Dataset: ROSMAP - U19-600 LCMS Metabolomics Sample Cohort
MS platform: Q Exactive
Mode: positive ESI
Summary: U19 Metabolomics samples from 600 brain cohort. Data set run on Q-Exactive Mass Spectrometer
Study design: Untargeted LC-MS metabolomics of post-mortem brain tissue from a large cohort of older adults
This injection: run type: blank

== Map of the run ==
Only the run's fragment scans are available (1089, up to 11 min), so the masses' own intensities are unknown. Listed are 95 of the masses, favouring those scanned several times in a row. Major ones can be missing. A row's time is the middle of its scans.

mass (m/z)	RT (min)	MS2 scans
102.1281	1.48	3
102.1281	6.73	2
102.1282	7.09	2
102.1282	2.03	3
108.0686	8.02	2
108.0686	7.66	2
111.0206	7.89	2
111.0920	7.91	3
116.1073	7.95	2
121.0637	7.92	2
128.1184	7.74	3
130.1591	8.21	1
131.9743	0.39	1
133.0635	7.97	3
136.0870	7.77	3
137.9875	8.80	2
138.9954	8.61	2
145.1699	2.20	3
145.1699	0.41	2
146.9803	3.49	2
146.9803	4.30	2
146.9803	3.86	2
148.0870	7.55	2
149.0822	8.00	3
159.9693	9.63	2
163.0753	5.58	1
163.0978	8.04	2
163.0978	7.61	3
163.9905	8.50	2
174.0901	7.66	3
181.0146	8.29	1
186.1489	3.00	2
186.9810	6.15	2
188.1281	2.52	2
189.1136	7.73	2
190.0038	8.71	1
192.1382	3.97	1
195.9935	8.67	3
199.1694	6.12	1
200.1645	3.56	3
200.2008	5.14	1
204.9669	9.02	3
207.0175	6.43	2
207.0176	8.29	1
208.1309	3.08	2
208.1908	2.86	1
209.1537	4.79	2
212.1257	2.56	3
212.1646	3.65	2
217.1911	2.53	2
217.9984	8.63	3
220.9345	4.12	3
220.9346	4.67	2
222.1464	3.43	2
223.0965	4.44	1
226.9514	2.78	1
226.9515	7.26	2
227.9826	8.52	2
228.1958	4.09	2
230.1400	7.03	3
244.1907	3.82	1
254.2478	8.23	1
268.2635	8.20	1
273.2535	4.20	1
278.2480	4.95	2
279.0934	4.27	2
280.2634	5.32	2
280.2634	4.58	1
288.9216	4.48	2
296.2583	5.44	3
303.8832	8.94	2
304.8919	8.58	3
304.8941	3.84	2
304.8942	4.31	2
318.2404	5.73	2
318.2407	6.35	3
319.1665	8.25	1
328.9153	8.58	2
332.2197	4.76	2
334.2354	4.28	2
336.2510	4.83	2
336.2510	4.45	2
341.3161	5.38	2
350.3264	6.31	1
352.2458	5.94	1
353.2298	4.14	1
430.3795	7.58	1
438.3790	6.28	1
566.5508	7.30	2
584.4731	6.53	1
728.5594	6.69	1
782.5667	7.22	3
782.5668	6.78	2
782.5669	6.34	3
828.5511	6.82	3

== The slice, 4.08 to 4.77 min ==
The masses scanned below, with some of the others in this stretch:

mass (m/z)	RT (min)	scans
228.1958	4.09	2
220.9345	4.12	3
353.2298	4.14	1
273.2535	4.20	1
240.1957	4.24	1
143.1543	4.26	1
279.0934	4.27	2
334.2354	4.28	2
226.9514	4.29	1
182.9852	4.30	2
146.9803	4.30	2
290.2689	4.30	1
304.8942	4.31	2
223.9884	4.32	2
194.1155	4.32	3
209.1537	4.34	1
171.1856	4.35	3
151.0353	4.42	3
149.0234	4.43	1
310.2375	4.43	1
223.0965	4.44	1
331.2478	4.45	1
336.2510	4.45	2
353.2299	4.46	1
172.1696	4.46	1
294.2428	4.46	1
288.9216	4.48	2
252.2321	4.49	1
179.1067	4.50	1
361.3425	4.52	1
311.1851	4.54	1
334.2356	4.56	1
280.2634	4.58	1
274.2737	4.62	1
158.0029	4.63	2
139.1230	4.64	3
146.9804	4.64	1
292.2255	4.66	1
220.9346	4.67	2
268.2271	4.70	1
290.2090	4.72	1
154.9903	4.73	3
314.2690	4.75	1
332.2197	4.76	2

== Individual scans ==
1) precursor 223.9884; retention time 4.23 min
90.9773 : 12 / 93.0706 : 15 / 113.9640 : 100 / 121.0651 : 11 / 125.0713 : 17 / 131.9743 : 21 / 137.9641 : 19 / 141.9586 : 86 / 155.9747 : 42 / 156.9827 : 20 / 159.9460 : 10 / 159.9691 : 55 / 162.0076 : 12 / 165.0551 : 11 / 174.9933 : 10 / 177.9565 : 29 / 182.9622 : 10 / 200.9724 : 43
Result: Likely inorganic or metal-containing ion.

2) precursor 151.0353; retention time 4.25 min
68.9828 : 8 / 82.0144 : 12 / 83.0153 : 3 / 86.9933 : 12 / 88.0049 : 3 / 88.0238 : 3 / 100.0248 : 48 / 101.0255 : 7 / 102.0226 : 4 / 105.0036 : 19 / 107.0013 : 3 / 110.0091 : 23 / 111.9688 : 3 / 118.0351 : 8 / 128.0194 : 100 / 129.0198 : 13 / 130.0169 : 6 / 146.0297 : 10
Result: Reads as magnesium adduct ion (MgC5H7N2O2+).

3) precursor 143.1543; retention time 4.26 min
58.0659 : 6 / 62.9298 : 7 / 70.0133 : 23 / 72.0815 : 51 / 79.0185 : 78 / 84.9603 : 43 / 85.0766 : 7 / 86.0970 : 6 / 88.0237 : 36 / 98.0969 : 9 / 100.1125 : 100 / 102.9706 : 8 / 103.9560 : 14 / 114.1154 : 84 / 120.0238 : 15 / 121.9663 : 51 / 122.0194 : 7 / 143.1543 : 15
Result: Composition C8H19N2+; not identified further. Some main peaks are unassigned, so the spectrum may be mixed.

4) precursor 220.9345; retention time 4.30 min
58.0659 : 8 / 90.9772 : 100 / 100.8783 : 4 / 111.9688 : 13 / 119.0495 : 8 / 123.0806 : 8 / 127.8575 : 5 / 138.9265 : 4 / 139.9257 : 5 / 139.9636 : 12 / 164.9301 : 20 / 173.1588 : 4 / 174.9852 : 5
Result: Likely inorganic or metal-containing ion.

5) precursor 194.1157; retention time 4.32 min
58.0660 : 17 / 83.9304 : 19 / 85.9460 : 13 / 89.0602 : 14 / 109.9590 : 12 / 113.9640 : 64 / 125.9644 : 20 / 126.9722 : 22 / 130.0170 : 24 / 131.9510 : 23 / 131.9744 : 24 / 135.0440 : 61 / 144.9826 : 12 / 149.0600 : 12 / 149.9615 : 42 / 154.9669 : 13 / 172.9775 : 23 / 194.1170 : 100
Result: Likely inorganic or metal-containing ion. This scan alone may not settle the call.

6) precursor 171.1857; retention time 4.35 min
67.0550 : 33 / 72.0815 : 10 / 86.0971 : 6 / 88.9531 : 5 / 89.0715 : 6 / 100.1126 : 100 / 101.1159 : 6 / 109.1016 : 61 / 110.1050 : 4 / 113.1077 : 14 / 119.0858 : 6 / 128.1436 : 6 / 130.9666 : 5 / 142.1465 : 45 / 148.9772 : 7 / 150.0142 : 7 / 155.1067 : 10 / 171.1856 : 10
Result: Ion C10H23N2+, likely [M+H]+ of C10H22N2; structure open.
Peaks: m/z 67.0550 C5H7+ | m/z 72.0815 C4H10N+ loss of C6H13N | m/z 86.0971 C5H12N+ loss of C5H11N | m/z 100.1126 C6H14N+ loss of C4H9N | m/z 113.1077 C6H13N2+ loss of C4H10 | m/z 128.1436 C8H18N+ loss of C2H5N | m/z 171.1856 C10H23N2+ (precursor)

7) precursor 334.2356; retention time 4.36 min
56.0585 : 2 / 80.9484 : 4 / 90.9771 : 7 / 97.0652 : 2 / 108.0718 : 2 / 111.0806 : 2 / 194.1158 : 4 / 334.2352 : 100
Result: Ion formula probably C18H33NNaO3+. This scan alone may not settle the call.

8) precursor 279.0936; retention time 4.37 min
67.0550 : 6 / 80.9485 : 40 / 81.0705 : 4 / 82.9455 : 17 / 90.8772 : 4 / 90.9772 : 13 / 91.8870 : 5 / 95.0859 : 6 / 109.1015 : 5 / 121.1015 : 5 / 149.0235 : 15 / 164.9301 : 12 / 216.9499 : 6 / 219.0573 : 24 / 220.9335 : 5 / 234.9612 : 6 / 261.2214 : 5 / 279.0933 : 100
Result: Ion formula probably C18H16OP+. Some main peaks are unassigned, so the spectrum may be mixed.

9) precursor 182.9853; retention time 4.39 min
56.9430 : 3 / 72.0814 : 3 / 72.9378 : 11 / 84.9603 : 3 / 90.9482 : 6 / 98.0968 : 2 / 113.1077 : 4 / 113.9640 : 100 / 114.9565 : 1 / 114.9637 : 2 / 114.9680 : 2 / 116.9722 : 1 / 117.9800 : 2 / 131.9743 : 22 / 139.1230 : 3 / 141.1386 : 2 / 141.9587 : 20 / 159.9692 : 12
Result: Likely inorganic or metal-containing ion.

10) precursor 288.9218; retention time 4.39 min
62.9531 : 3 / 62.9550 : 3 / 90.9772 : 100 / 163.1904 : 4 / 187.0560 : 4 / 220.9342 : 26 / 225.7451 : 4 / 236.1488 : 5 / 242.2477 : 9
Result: Likely inorganic or metal-containing ion.

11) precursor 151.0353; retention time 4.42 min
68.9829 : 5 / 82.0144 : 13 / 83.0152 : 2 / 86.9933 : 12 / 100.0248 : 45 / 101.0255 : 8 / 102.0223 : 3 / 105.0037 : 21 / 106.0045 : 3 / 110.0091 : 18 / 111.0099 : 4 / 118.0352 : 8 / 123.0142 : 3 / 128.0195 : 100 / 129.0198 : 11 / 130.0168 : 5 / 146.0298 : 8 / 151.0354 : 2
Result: Reads as magnesium adduct ion (MgC5H7N2O2+).

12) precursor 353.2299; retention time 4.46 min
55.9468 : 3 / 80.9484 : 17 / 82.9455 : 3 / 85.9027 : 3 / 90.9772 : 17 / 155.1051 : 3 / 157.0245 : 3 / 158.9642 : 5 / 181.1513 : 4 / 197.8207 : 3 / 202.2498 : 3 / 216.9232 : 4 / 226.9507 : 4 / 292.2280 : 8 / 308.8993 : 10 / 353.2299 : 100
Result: Ion formula probably C18H34NaO5+. This ion alone may not settle the call.

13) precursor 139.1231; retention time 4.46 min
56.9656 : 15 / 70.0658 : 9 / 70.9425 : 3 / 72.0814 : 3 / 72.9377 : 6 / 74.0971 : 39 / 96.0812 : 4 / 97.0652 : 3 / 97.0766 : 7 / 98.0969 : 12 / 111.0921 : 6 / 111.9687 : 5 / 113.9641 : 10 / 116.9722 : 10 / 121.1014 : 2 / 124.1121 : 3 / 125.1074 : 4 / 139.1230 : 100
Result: Ion formula probably C8H15N2+. This spectrum alone may not be enough to confirm it.
Peaks: m/z 70.0658 C4H8N+ loss of C4H7N | m/z 72.0814 C4H10N+ loss of C4H5N | m/z 74.0971 C4H12N+ loss of C4H3N | m/z 96.0812 C6H10N+ loss of C2H5N | m/z 97.0766 C5H9N2+ loss of C3H6 | m/z 98.0969 C6H12N+ loss of C2H3N | m/z 111.0921 C6H11N2+ loss of C2H4 | m/z 125.1074 C7H13N2+ loss of CH2 | m/z 139.1230 C8H15N2+ (precursor)

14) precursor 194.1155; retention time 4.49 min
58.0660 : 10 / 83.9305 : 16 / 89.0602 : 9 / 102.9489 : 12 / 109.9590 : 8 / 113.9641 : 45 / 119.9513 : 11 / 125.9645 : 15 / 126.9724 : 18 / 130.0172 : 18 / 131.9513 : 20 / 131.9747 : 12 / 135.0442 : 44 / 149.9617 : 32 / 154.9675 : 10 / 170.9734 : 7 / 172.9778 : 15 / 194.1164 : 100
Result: Likely inorganic or metal-containing ion. This scan alone may not settle the call.

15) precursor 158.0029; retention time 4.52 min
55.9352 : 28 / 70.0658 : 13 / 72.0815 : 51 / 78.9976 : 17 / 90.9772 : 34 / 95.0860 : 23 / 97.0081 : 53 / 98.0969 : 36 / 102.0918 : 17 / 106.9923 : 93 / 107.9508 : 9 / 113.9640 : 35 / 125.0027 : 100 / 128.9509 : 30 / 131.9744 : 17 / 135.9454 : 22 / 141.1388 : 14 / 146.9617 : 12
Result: No annotation.

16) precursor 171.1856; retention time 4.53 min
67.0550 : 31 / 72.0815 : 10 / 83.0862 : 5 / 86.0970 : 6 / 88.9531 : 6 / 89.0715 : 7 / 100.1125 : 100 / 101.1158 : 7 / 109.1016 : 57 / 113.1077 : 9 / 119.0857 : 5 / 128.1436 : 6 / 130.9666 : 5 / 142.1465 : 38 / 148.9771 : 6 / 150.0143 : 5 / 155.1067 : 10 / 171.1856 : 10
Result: Ion C10H23N2+, likely [M+H]+ of C10H22N2; structure open.
Peaks: m/z 67.0550 C5H7+ | m/z 72.0815 C4H10N+ loss of C6H13N | m/z 83.0862 C6H11+ loss of C4H12N2 | m/z 86.0970 C5H12N+ loss of C5H11N | m/z 100.1125 C6H14N+ loss of C4H9N | m/z 113.1077 C6H13N2+ loss of C4H10 | m/z 128.1436 C8H18N+ loss of C2H5N | m/z 171.1856 C10H23N2+ (precursor)

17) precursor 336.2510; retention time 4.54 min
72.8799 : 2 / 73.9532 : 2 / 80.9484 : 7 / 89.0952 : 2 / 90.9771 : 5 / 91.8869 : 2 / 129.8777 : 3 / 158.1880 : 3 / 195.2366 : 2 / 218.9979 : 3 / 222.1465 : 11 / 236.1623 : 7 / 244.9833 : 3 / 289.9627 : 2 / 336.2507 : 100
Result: Ion formula probably C18H35NNaO3+. This scan alone may not settle the call.

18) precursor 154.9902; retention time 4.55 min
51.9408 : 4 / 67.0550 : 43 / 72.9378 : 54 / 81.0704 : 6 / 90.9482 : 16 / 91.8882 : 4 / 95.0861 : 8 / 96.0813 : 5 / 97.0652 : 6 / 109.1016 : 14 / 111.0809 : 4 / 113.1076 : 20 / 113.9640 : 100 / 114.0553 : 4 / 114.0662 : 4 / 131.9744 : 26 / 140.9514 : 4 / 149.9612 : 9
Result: Reads as iron adduct ion (FeC4H7N2O+).

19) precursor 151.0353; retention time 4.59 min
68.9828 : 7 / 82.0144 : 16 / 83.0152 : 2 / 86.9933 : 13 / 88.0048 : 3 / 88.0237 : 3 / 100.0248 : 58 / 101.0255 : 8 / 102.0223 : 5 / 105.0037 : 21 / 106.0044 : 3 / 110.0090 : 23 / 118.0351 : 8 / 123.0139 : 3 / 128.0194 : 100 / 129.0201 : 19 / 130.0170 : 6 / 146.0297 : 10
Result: Reads as magnesium adduct ion (MgC5H7N2O2+).

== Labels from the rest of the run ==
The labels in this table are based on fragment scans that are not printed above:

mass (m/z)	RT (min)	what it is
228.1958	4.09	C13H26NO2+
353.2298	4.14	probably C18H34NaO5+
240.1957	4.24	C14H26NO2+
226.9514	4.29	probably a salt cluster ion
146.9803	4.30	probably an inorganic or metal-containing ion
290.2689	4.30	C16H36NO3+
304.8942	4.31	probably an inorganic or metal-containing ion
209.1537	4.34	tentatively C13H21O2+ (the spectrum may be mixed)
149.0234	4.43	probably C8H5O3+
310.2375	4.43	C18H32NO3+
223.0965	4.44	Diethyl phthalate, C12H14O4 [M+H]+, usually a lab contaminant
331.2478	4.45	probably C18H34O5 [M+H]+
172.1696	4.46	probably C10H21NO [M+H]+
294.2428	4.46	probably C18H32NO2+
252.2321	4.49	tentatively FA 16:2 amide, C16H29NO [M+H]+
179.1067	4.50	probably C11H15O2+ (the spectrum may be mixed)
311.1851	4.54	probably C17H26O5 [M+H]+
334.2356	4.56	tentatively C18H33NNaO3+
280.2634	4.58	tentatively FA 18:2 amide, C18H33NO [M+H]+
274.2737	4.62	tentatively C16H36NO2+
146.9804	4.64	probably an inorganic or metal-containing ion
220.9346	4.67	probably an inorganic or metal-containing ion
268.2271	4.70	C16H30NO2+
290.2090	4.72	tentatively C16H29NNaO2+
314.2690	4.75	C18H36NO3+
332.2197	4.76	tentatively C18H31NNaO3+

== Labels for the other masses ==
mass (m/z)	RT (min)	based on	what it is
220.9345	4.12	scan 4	probably an inorganic or metal-containing ion
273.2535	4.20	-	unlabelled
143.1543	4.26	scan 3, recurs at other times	probably C8H19N2+ (the spectrum may be mixed) (perhaps background, or a peak's tail)
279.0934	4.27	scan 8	tentatively C18H16OP+ (the spectrum may be mixed)
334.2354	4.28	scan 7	tentatively C18H33NNaO3+
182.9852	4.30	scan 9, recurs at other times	probably an inorganic or metal-containing ion (perhaps background, or a peak's tail)
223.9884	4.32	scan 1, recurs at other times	probably an inorganic or metal-containing ion (perhaps background, or a peak's tail)
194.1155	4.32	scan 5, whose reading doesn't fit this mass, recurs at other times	unlabelled (perhaps background, or a peak's tail)
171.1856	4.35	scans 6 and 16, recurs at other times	probably C10H22N2 [M+H]+ (perhaps background, or a peak's tail)
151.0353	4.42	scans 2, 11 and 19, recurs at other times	probably a magnesium adduct ion (perhaps background, or a peak's tail)
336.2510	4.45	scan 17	tentatively C18H35NNaO3+
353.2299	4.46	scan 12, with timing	probably [M+Na]+ of the molecule that gives 331.2478 (C18H34O5)
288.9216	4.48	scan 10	probably an inorganic or metal-containing ion
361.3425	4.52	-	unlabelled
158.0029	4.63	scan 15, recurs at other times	unlabelled (perhaps background, or a peak's tail)
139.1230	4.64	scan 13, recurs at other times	tentatively C8H15N2+ (perhaps background, or a peak's tail)
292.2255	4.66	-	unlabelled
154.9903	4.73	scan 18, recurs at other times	probably an iron adduct ion (perhaps background, or a peak's tail)

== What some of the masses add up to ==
- At 4.45 min, 2 masses probably come from one molecule, C18H34O5: 331.2478 [M+H]+ and 353.2299 [M+Na]+.